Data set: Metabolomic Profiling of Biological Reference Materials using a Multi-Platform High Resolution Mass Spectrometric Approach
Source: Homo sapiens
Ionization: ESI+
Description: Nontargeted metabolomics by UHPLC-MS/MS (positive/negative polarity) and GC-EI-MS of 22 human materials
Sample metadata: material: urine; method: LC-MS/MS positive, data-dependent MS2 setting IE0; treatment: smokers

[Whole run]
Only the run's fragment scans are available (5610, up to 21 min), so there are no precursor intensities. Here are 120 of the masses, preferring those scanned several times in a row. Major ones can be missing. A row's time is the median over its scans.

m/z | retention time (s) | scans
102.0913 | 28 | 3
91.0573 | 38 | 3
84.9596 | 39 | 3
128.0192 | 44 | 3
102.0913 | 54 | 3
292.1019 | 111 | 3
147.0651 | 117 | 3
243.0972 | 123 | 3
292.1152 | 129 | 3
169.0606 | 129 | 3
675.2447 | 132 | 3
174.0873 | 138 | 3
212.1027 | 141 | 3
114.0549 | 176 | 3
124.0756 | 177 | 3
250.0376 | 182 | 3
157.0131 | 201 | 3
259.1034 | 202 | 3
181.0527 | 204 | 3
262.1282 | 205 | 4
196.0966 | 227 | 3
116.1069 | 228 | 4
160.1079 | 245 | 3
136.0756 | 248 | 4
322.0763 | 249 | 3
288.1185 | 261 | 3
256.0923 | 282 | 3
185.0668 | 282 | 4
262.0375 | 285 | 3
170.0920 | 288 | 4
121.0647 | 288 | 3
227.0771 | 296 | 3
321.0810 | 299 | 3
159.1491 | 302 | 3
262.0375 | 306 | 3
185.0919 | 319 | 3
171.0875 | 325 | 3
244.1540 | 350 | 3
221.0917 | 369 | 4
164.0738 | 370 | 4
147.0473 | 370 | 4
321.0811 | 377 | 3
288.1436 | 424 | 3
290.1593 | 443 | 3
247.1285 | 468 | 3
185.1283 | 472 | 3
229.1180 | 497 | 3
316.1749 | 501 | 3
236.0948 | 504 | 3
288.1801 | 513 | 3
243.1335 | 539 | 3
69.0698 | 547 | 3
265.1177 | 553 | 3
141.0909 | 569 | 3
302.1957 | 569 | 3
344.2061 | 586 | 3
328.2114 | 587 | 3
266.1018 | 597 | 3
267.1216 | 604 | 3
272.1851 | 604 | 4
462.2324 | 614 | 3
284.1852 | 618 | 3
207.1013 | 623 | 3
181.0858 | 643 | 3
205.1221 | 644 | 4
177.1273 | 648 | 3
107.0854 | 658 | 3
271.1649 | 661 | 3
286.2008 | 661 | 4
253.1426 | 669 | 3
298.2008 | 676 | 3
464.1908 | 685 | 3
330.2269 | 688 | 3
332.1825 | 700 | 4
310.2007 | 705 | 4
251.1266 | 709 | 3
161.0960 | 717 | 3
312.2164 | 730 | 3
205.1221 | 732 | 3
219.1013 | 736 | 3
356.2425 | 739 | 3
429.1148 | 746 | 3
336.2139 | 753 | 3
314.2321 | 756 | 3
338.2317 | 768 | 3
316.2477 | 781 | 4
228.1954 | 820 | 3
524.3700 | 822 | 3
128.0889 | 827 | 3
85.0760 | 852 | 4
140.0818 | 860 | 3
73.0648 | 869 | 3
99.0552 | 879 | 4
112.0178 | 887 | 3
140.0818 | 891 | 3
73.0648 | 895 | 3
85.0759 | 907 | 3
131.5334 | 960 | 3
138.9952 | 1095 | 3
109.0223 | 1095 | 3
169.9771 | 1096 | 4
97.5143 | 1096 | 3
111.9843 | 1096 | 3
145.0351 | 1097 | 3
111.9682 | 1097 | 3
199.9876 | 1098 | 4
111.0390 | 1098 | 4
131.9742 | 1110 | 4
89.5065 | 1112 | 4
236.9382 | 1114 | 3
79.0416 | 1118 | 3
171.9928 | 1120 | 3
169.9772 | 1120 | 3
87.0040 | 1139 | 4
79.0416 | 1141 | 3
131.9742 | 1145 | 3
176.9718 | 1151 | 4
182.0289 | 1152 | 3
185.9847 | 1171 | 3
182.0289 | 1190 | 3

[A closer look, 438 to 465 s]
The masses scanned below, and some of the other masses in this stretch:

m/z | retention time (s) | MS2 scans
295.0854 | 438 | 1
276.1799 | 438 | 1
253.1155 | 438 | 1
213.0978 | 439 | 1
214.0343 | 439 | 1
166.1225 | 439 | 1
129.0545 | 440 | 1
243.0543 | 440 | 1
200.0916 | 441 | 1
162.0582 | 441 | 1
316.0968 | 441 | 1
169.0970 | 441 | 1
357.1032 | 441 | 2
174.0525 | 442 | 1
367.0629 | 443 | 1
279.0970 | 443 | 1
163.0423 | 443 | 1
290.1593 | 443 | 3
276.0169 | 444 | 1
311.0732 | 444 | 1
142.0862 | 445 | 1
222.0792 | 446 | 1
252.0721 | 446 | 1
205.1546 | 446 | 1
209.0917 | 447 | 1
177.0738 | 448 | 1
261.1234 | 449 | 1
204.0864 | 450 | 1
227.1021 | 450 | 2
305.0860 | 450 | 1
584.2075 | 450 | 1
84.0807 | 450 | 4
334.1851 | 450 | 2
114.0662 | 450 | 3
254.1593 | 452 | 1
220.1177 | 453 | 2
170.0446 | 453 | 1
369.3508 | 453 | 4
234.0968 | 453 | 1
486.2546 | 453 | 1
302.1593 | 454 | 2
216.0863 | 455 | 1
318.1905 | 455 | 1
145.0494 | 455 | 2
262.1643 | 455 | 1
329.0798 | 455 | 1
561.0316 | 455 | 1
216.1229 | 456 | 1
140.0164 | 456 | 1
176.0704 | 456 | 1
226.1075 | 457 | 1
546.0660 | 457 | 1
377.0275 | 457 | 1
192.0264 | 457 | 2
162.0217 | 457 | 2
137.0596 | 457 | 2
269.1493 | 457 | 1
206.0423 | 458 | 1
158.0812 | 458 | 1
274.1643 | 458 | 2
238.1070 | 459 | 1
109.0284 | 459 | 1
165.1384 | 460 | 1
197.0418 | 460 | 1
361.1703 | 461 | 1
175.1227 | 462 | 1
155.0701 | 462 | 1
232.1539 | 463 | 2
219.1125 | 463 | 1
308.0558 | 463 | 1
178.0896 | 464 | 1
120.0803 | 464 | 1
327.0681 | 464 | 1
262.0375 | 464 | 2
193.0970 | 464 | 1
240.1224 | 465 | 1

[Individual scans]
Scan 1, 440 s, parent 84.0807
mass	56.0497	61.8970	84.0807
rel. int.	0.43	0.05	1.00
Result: C5H10N+; most likely C5H9N as [M+H]+. No structure assigned. This scan alone may not settle the call. (p = 0.90).
Ranked candidates for C5H9N [M+H]+:
- Pentanenitrile, CCCCC#N: 0.29
- 2-Methylbutyronitrile, CCC(C)C#N: 0.06
- 1-methyl-1-azaspiro[2.2]pentane, CN1CC12CC2: 0.03
- other: 0.62
Fragment ions:
- 56.0497: C3H6N+ loss of C2H4
- 84.0807: C5H10N+ (precursor)

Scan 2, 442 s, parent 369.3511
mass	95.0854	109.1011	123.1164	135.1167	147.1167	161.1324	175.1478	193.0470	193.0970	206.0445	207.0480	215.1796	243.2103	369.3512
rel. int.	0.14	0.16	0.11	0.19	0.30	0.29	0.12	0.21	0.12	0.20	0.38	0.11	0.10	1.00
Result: Ion formula C27H45+; adduct and structure open. (p = 1.00). Likely class: Steroids and steroid derivatives.
Ranked candidates:
- Cholesterol, CC(C)CCCC(C)C1CCC2C3CC=C4CC(O)CCC4(C)C3CCC12C as [M+H-H2O]+: 0.25
- 5-beta-cholestan-3-beta,6-beta-diol, CC(C)CCCC(C)C1CCC2C3CC(O)C4CC(O)CCC4(C)C3CCC12C as [M+H-2H2O]+: 0.07
- CC(C)CCCC(C)C1CCC2C3CCC4CC(O)CC(O)C4(C)C3CCC12C as [M+H-2H2O]+: 0.07
- 5alpha-Hydroxycholesterol, CC(C)CCCC(C)C1CCC2C3CCC4(O)CC(O)CCC4(C)C3CCC12C as [M+H-2H2O]+: 0.06
- 5beta-cholestane-3alpha,7alpha-diol, CC(C)CCCC(C)C1CCC2C3C(O)CC4CC(O)CCC4(C)C3CCC12C as [M+H-2H2O]+: 0.04
- other: 0.51
Fragment ions:
- 95.0854: C7H11+
- 109.1011: C8H13+
- 123.1164: C9H15+
- 135.1167: C10H15+
- 147.1167: C11H15+
- 161.1324: C12H17+
- 175.1478: C13H19+
- 215.1796: C16H23+
- 243.2103: C18H27+
- 369.3512: C27H45+ (precursor)

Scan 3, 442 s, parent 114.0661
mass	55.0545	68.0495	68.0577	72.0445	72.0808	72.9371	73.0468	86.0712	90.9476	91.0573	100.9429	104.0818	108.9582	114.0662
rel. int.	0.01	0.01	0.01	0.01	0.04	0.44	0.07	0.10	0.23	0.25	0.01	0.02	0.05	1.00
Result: Best ion formula, uncertain: C4H8N3O+. Possibly formed in the source.

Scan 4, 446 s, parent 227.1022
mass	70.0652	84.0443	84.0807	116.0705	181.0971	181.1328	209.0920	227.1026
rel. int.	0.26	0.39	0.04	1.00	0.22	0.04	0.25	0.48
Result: Neutral formula C10H14N2O4 ([M+H]+); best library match PyroGlu-Pro, SMILES O=C1CCC(C(=O)N2CCCC2C(=O)O)N1.
Fragment ions:
- 70.0652: C4H8N+ pyrrolinium (proline/pyrrolidine immonium)
- 84.0443: C4H6NO+ from *C1CCC(=O)N1
- 84.0807: C5H10N+
- 116.0705: C5H10NO2+
- 181.0971: C9H13N2O2+ loss of CH2O2
- 209.0920: C10H13N2O3+ loss of H2O
- 227.1026: C10H15N2O4+ (precursor)

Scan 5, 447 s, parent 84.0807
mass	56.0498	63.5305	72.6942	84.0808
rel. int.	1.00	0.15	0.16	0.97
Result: C5H10N+; most likely C5H9N as [M+H]+. No structure assigned. This scan alone may not settle the call. (p = 0.82).
Fragment ions:
- 56.0498: C3H6N+ loss of C2H4
- 84.0808: C5H10N+ (precursor)

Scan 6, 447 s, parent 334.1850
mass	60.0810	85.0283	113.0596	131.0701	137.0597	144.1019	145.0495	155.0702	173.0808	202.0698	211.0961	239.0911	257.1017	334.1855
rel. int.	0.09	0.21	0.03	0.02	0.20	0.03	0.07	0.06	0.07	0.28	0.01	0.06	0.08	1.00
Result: Ion formula C15H28NO7+; adduct and structure open. (p = 1.00).
Fragment ions:
- 60.0810: C3H10N+
- 85.0283: C4H5O2+
- 113.0596: C6H9O2+
- 131.0701: C6H11O3+
- 137.0597: C8H9O2+
- 144.1019: C7H14NO2+
- 145.0495: C6H9O4+
- 155.0702: C8H11O3+
- 173.0808: C8H13O4+
- 239.0911: C12H15O5+
- 257.1017: C12H17O6+
- 334.1855: C15H28NO7+ (precursor)

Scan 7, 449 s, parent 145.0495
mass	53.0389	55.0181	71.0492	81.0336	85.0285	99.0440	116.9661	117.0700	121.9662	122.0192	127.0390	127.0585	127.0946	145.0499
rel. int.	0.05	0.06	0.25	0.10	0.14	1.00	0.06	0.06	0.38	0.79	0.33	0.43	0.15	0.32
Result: Ion formula C6H9O4+; adduct and structure open.

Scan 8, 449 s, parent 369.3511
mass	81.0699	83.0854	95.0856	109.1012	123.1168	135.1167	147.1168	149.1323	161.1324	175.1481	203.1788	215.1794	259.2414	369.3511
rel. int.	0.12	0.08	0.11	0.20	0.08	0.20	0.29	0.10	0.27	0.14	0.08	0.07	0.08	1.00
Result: Ion formula C27H45+; adduct and structure open. (p = 1.00). Likely class: Steroids and steroid derivatives.
Fragment ions:
- 81.0699: C6H9+
- 83.0854: C6H11+
- 95.0856: C7H11+
- 109.1012: C8H13+
- 123.1168: C9H15+
- 135.1167: C10H15+
- 147.1168: C11H15+
- 149.1323: C11H17+
- 161.1324: C12H17+
- 175.1481: C13H19+
- 203.1788: C15H23+
- 215.1794: C16H23+
- 259.2414: C19H31+
- 369.3511: C27H45+ (precursor)

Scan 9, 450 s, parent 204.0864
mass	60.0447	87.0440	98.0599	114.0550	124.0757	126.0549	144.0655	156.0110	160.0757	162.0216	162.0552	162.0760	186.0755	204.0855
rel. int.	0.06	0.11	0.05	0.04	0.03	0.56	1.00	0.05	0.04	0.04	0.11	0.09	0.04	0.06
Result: Ion formula C8H14NO5+; adduct and structure open. (p = 1.00).
Fragment ions:
- 60.0447: C2H6NO+
- 87.0440: C4H7O2+
- 98.0599: C5H8NO+
- 114.0550: C5H8NO2+ loss of C3H6O3
- 126.0549: C6H8NO2+ loss of C2H6O3
- 144.0655: C6H10NO3+ loss of C2H4O2
- 162.0760: C6H12NO4+ loss of C2H2O
- 204.0855: C8H14NO5+ (precursor)

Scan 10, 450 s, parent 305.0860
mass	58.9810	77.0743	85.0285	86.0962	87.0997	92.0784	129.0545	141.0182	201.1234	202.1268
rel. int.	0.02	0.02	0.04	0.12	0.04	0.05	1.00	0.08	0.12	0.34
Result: Precursor loses C6H8O6 to 129.0545. Fragments with one fitting formula: 141.0182 C6H5O4+, 129.0545 C6H9O3+, 86.0962 C5H12N+.

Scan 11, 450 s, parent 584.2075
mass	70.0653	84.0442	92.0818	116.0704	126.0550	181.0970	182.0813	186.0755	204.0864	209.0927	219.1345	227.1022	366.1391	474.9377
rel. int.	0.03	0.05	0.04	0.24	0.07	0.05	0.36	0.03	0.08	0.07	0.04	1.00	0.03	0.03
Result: Best ion formula, uncertain: C25H34N3O13+. (p = 0.73).
Fragment ions:
- 84.0442: C4H6NO+
- 116.0704: C5H10NO2+
- 126.0550: C6H8NO2+
- 181.0970: C9H13N2O2+
- 182.0813: C9H12NO3+
- 204.0864: C8H14NO5+
- 209.0927: C10H13N2O3+
- 227.1022: C10H15N2O4+

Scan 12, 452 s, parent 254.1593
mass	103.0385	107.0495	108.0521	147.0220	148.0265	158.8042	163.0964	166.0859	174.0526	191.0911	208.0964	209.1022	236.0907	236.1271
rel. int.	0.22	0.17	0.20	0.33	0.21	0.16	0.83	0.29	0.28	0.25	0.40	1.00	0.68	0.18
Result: Precursor loses C2H7N to 209.1022, C3H9NO2 to 163.0964. Fragments with one fitting formula: 163.0964 C7H15O4+, 107.0495 C7H7O+.

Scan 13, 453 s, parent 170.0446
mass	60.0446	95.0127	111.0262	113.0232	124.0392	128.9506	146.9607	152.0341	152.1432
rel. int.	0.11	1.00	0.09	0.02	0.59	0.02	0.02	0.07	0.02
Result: [M+H]+ of C7H7NO4, probably N-(2-furoyl)glycine, O=C(O)CNC(=O)c1ccco1. (p = 0.72).
Ranked candidates for C7H7NO4 [M+H]+:
- N-(2-furoyl)glycine, O=C(O)CNC(=O)c1ccco1: 0.72
- other: 0.28
Fragment ions:
- 95.0127: C5H3O2+ from *C(=O)c1ccco1
- 124.0392: C6H6NO2+ loss of CH2O2
- 152.0341: C7H6NO3+ loss of H2O

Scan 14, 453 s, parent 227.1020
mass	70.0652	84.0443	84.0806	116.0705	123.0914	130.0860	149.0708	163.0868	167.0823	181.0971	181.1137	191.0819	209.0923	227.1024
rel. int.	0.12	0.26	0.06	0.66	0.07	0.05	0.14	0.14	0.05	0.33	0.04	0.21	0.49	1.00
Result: Ion formula C10H15N2O4+; adduct and structure open. (p = 1.00).
Fragment ions:
- 70.0652: C4H8N+
- 84.0443: C4H6NO+
- 84.0806: C5H10N+
- 116.0705: C5H10NO2+
- 123.0914: C7H11N2+
- 130.0860: C6H12NO2+ loss of C4H3NO2
- 149.0708: C8H9N2O+ loss of C2H6O3
- 163.0868: C9H11N2O+ loss of CH2O2 + H2O
- 167.0823: C8H11N2O2+ loss of C2H4O2
- 181.0971: C9H13N2O2+ loss of CH2O2
- 191.0819: C10H11N2O2+ loss of 2 H2O
- 209.0923: C10H13N2O3+ loss of H2O
- 227.1024: C10H15N2O4+ (precursor)

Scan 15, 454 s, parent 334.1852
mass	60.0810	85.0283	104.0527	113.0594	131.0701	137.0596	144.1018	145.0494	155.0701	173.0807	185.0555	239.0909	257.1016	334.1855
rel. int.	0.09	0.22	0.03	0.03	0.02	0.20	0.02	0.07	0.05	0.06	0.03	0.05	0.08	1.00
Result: Tentatively the lipid CAR 8:1;O3 (C15H27NO7, [M+H]+). (p = 0.65).
Fragment ions:
- 60.0810: C3H10N+
- 85.0283: C4H5O2+
- 113.0594: C6H9O2+
- 131.0701: C6H11O3+
- 137.0596: C8H9O2+
- 144.1018: C7H14NO2+
- 145.0494: C6H9O4+
- 155.0701: C8H11O3+
- 173.0807: C8H13O4+
- 239.0909: C12H15O5+
- 257.1016: C12H17O6+
- 334.1855: C15H28NO7+ (precursor)

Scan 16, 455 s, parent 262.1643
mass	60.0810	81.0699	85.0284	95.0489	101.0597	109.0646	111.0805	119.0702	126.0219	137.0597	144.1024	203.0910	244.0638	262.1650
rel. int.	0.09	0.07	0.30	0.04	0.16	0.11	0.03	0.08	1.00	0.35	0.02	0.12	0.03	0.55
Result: Best ion formula, uncertain: C12H24NO5+. This scan alone may not settle the call. (p = 0.86).
Fragment ions:
- 60.0810: C3H10N+
- 81.0699: C6H9+
- 85.0284: C4H5O2+
- 95.0489: C6H7O+
- 101.0597: C5H9O2+
- 109.0646: C7H9O+
- 119.0702: C5H11O3+
- 137.0597: C8H9O2+
- 203.0910: C9H15O5+ loss of C3H9N
- 262.1650: C12H24NO5+ (precursor)

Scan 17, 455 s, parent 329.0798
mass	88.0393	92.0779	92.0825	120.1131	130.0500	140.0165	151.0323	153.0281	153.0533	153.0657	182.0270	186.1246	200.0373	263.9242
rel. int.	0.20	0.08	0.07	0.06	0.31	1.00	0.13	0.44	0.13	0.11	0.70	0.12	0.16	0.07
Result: C13H17N2O6S+; most likely C13H16N2O6S as [M+H]+. No structure assigned. (p = 0.89). Likely class: Carboxylic acids and derivatives.
Ranked candidates for C13H16N2O6S [M+H]+:
- CC(=O)Nc1ccc(O)c(S(=O)CC(NC(C)=O)C(=O)O)c1 (in silico): 0.14
- other: 0.86
Fragment ions:
- 88.0393: C3H6NO2+
- 130.0500: C5H8NO3+
- 140.0165: C6H6NOS+
- 151.0323: C7H7N2S+
- 153.0657: C7H9N2O2+
- 182.0270: C8H8NO2S+
- 200.0373: C8H10NO3S+

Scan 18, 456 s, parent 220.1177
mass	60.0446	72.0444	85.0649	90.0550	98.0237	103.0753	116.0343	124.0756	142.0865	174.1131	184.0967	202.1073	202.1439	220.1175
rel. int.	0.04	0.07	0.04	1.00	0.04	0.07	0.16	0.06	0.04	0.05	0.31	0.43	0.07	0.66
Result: pantothenic acid, C9H17NO5, [M+H]+, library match (level 2). SMILES CC(C)(CO)C(O)C(=O)NCCC(=O)O A positional isomer or stereoisomer could give the same spectrum.
Fragment ions:
- 72.0444: C3H6NO+
- 85.0649: C5H9O+
- 90.0550: C3H8NO2+
- 98.0237: C4H4NO2+
- 103.0753: C5H11O2+ from *C(O)C(C)(C)CO
- 116.0343: C4H6NO3+ from *C(=O)NCCC(=O)O
- 124.0756: C7H10NO+
- 142.0865: C7H12NO2+ loss of C2H6O3
- 174.1131: C8H16NO3+ loss of CH2O2
- 184.0967: C9H14NO3+ loss of 2 H2O
- 202.1073: C9H16NO4+ loss of H2O
- 220.1175: C9H18NO5+ (precursor)

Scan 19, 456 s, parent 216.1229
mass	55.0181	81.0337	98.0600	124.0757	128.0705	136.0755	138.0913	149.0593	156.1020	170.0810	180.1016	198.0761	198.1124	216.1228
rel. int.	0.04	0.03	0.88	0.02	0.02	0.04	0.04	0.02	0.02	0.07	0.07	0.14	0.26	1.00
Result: C10H18NO4+; most likely C10H17NO4 as [M+H]+. No structure assigned. (p = 0.81).
Fragment ions:
- 55.0181: C3H3O+
- 98.0600: C5H8NO+
- 136.0755: C8H10NO+
- 138.0913: C8H12NO+ loss of C2H6O3
- 170.0810: C8H12NO3+ loss of C2H6O
- 180.1016: C10H14NO2+ loss of 2 H2O
- 198.1124: C10H16NO3+ loss of H2O
- 216.1228: C10H18NO4+ (precursor)

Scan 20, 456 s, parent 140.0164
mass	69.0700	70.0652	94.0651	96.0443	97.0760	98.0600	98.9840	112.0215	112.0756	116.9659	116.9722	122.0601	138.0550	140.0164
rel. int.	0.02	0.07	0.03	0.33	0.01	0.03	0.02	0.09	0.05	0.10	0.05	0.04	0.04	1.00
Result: Best ion formula, uncertain: C6H6NOS+. (p = 0.66).
Fragment ions:
- 96.0443: C5H6NO+ loss of CS
- 112.0215: C5H6NS+ loss of CO
- 140.0164: C6H6NOS+ (precursor)

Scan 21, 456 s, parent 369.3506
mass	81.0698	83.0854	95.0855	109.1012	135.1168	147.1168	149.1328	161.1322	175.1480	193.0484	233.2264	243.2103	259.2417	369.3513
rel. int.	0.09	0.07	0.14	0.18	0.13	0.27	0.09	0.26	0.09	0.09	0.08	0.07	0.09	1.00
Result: Ion formula C27H45+; adduct and structure open. (p = 1.00).
Fragment ions:
- 81.0698: C6H9+
- 83.0854: C6H11+
- 95.0855: C7H11+
- 109.1012: C8H13+
- 135.1168: C10H15+
- 147.1168: C11H15+
- 149.1328: C11H17+
- 161.1322: C12H17+
- 175.1480: C13H19+
- 233.2264: C17H29+
- 243.2103: C18H27+
- 259.2417: C19H31+
- 369.3513: C27H45+ (precursor)

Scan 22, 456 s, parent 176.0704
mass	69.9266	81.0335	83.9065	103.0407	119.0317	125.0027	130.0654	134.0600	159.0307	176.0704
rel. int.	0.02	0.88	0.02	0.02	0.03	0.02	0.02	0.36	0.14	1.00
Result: Ion formula C10H10NO2+; adduct and structure open. (p = 0.99).
Fragment ions:
- 81.0335: C5H5O+ loss of C5H5NO
- 134.0600: C8H8NO+ loss of C2H2O
- 176.0704: C10H10NO2+ (precursor)

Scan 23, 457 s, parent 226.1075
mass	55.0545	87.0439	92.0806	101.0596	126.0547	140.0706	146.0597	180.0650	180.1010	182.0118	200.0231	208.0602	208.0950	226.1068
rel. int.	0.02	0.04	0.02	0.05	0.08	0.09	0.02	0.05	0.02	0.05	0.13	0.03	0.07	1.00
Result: C11H16NO4+; most likely C11H15NO4 as [M+H]+. No structure assigned. This scan alone may not settle the call. (p = 0.77).
Fragment ions:
- 55.0545: C4H7+
- 87.0439: C4H7O2+
- 101.0596: C5H9O2+
- 126.0547: C6H8NO2+
- 140.0706: C7H10NO2+ loss of C4H6O2
- 146.0597: C9H8NO+
- 180.0650: C9H10NO3+ loss of C2H6O
- 180.1010: C10H14NO2+ loss of CH2O2
- 226.1068: C11H16NO4+ (precursor)

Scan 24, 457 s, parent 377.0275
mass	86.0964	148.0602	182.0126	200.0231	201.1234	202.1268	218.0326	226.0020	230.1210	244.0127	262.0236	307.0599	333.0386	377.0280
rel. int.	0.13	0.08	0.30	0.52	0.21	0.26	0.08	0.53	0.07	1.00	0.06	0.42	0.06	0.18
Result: Fragments with one fitting formula: 148.0602 C5H10NO4+, 86.0964 C5H12N+.

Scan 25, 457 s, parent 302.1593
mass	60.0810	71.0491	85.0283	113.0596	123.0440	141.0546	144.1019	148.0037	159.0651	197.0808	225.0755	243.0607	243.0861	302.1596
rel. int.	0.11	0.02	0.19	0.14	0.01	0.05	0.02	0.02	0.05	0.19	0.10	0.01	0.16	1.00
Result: Lipid: CAR 7:2;O2 (C14H23NO6, [M+H]+).
Fragment ions:
- 60.0810: C3H10N+
- 71.0491: C4H7O+
- 85.0283: C4H5O2+
- 113.0596: C6H9O2+
- 123.0440: C7H7O2+
- 141.0546: C7H9O3+
- 144.1019: C7H14NO2+
- 159.0651: C7H11O4+
- 197.0808: C10H13O4+
- 225.0755: C11H13O5+
- 243.0861: C11H15O6+ loss of C3H9N
- 302.1596: C14H24NO6+ (precursor)

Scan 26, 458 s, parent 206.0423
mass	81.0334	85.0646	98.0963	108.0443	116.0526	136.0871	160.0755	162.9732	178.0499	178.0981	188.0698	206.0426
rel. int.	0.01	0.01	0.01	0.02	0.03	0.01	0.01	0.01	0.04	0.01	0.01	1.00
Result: Best ion formula, uncertain: C8H9NNaO4+. Another ion of the same compound would help confirm this.

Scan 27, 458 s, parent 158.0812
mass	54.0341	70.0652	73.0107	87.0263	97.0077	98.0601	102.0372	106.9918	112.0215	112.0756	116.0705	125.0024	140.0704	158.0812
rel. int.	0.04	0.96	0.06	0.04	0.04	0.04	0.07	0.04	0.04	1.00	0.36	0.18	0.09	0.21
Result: [M+H]+ of C7H11NO3, probably N-acetylproline, CC(=O)N1CCCC1C(=O)O. (p = 0.77). Likely class: Carboxylic acids and derivatives.
Ranked candidates for C7H11NO3 [M+H]+:
- N-acetylproline, CC(=O)N1CCCC1C(=O)O: 0.77
- 2-acetamidopent-4-enoic acid, C=CCC(NC(C)=O)C(=O)O: 0.03
- other: 0.20
Fragment ions:
- 70.0652: C4H8N+ pyrrolinium (proline/pyrrolidine immonium)
- 98.0601: C5H8NO+ loss of C2H4O2
- 112.0756: C6H10NO+ loss of CH2O2
- 116.0705: C5H10NO2+ loss of C2H2O
- 140.0704: C7H10NO2+ loss of H2O
- 158.0812: C7H12NO3+ (precursor)

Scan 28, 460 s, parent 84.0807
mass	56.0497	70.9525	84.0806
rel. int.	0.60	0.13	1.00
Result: C5H10N+; most likely C5H9N as [M+H]+. No structure assigned. This scan alone may not settle the call. (p = 0.87).
Ranked candidates for C5H9N [M+H]+:
- Pentanenitrile, CCCCC#N: 0.29
- 2-Methylbutyronitrile, CCC(C)C#N: 0.06
- 1-methyl-1-azaspiro[2.2]pentane, CN1CC12CC2: 0.03
- other: 0.62
Fragment ions:
- 56.0497: C3H6N+ loss of C2H4
- 84.0806: C5H10N+ (precursor)

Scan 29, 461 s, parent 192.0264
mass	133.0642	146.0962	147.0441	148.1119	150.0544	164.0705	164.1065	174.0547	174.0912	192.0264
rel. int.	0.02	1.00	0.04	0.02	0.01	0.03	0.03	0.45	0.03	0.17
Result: Elutes with scan 13, and the two masses fit one molecule, C7H7NO4, as [M+H]+ there and [M+Na]+ here. The ion is then C7H7NNaO4+.

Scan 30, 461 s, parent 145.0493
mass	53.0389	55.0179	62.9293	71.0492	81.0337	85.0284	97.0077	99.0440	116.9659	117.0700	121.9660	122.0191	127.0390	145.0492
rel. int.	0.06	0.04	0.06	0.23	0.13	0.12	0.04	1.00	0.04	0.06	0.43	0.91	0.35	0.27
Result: Ion formula C6H9O4+; adduct and structure open. (p = 1.00).
Fragment ions:
- 53.0389: C4H5+ loss of C2H4O4
- 71.0492: C4H7O+ loss of C2H2O3
- 81.0337: C5H5O+ loss of CH2O2 + H2O
- 85.0284: C4H5O2+ loss of C2H4O2
- 99.0440: C5H7O2+ loss of CH2O2
- 127.0390: C6H7O3+ loss of H2O
- 145.0492: C6H9O4+ (precursor)

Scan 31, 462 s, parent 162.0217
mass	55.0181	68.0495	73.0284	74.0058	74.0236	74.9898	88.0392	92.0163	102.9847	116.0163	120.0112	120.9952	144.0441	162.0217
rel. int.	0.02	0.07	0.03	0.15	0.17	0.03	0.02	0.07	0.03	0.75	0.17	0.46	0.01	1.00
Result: Ion formula C5H8NO3S+; adduct and structure open. (p = 1.00). Likely class: Carboxylic acids and derivatives.
Fragment ions:
- 68.0495: C4H6N+ loss of CH2O3S
- 73.0284: C3H5O2+ loss of C2H3NOS
- 74.0058: C2H4NS+ loss of C3H4O3
- 74.0236: C2H4NO2+ loss of C3H4OS
- 74.9898: C2H3OS+ loss of C3H5NO2
- 92.0163: C2H6NOS+ loss of C3H2O2
- 102.9847: C3H3O2S+ loss of C2H5NO
- 116.0163: C4H6NOS+ loss of CH2O2
- 120.0112: C3H6NO2S+ loss of C2H2O
- 120.9952: C3H5O3S+ loss of C2H3N
- 162.0217: C5H8NO3S+ (precursor)

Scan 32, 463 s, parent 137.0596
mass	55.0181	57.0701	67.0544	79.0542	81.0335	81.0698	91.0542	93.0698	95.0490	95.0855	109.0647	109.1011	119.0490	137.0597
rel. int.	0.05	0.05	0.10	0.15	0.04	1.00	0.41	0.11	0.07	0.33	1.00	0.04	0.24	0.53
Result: Ion formula C8H9O2+; adduct and structure open. (p = 1.00).
Fragment ions:
- 55.0181: C3H3O+ loss of C5H6O
- 67.0544: C5H7+ loss of C3H2O2
- 79.0542: C6H7+ loss of C2H2O2
- 81.0335: C5H5O+ loss of C3H4O
- 81.0698: C6H9+ loss of C2O2
- 91.0542: C7H7+ loss of CH2O2
- 93.0698: C7H9+ loss of CO2
- 95.0490: C6H7O+ loss of C2H2O
- 109.0647: C7H9O+ loss of CO
- 119.0490: C8H7O+ loss of H2O
- 137.0597: C8H9O2+ (precursor)

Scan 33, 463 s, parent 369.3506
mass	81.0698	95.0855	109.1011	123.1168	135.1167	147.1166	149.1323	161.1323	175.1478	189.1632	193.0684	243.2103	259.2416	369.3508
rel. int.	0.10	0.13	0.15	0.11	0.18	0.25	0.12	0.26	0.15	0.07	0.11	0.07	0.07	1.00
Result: Ion formula C27H45+; adduct and structure open. (p = 1.00). Likely class: Steroids and steroid derivatives.
Fragment ions:
- 81.0698: C6H9+
- 95.0855: C7H11+
- 109.1011: C8H13+
- 123.1168: C9H15+
- 135.1167: C10H15+
- 147.1166: C11H15+
- 149.1323: C11H17+
- 161.1323: C12H17+
- 175.1478: C13H19+
- 189.1632: C14H21+
- 243.2103: C18H27+
- 259.2416: C19H31+
- 369.3508: C27H45+ (precursor)

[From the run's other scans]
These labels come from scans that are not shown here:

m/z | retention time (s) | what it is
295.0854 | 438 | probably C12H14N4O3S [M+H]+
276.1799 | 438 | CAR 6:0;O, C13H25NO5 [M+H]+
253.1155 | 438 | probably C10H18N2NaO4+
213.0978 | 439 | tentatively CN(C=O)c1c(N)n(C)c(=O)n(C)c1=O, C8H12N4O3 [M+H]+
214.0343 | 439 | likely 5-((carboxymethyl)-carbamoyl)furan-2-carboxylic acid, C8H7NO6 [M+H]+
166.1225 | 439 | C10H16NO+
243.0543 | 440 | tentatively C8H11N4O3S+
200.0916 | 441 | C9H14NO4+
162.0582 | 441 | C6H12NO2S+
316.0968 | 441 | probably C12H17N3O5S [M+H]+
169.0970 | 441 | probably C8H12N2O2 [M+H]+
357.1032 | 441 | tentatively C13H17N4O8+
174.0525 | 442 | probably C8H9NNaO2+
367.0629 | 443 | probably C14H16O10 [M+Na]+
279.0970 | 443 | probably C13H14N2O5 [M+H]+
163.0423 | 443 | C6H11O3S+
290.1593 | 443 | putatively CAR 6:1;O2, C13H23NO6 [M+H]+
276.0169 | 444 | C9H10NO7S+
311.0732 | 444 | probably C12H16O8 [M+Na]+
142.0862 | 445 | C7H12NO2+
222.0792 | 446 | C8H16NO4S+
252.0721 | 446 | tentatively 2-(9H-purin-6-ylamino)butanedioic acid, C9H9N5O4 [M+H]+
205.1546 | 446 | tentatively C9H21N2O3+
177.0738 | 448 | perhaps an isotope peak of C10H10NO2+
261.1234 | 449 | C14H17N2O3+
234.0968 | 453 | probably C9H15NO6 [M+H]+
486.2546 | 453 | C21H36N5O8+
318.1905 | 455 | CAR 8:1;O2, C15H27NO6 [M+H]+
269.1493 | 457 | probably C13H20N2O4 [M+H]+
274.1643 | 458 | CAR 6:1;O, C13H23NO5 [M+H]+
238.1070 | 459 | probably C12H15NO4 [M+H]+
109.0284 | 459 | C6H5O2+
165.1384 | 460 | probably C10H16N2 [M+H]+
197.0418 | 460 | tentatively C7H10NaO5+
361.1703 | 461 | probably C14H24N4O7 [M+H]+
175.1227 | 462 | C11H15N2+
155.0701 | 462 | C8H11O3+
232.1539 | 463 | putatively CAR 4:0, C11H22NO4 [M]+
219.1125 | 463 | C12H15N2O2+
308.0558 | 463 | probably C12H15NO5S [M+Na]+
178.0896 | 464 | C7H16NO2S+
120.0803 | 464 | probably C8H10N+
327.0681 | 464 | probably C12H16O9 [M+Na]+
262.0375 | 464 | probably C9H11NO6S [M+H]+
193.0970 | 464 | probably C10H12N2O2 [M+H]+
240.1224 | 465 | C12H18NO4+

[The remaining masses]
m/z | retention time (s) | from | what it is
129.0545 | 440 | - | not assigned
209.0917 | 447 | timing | probably [M+H-H2O]+ of the molecule that gives 227.1021 (putatively PyroGlu-Pro)
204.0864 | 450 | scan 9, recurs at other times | C8H14NO5+ (perhaps background, or a peak's tail)
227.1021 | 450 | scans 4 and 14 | putatively PyroGlu-Pro, C10H14N2O4 [M+H]+
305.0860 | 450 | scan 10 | not assigned
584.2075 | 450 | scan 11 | tentatively C25H34N3O13+
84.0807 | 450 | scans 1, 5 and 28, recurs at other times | probably C5H9N [M+H]+ (perhaps background, or a peak's tail)
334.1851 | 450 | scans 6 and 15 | tentatively CAR 8:1;O3, C15H27NO7 [M+H]+
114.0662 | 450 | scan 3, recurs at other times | tentatively C4H8N3O+ (perhaps background, or a peak's tail)
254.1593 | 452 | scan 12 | not assigned
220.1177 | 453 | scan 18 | putatively pantothenic acid, C9H17NO5 [M+H]+
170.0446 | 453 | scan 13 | likely N-(2-furoyl)glycine, C7H7NO4 [M+H]+
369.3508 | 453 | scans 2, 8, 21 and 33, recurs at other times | C27H45+ (perhaps background, or a peak's tail)
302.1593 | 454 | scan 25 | CAR 7:2;O2, C14H23NO6 [M+H]+
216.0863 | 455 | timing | probably [M+H-H2O]+ of the molecule that gives 234.0968 (C9H15NO6)
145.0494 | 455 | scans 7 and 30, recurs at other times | probably C6H9O4+ (perhaps background, or a peak's tail)
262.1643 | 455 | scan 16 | tentatively C12H24NO5+
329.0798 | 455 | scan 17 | probably C13H16N2O6S [M+H]+
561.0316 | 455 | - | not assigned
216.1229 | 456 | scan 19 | probably C10H17NO4 [M+H]+
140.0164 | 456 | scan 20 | tentatively C6H6NOS+
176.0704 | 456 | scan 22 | C10H10NO2+
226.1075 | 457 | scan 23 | probably C11H15NO4 [M+H]+
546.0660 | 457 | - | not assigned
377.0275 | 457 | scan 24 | not assigned
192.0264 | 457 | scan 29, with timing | probably [M+Na]+ of the molecule that gives 170.0446 (likely N-(2-furoyl)glycine)
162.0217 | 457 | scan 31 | C5H8NO3S+
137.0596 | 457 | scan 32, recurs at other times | C8H9O2+ (perhaps background, or a peak's tail)
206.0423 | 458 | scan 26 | tentatively C8H9NNaO4+
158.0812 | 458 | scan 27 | likely N-acetylproline, C7H11NO3 [M+H]+

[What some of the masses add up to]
- At 450 s, 2 masses probably come from one molecule, putatively PyroGlu-Pro (C10H14N2O4): 227.1021 [M+H]+ and 209.0917 [M+H-H2O]+.
- At 453 s, 2 masses probably come from one molecule, likely N-(2-furoyl)glycine (C7H7NO4): 170.0446 [M+H]+ and 192.0264 [M+Na]+.
- At 453 s, 2 masses probably come from one molecule, C9H15NO6: 234.0968 [M+H]+ and 216.0863 [M+H-H2O]+.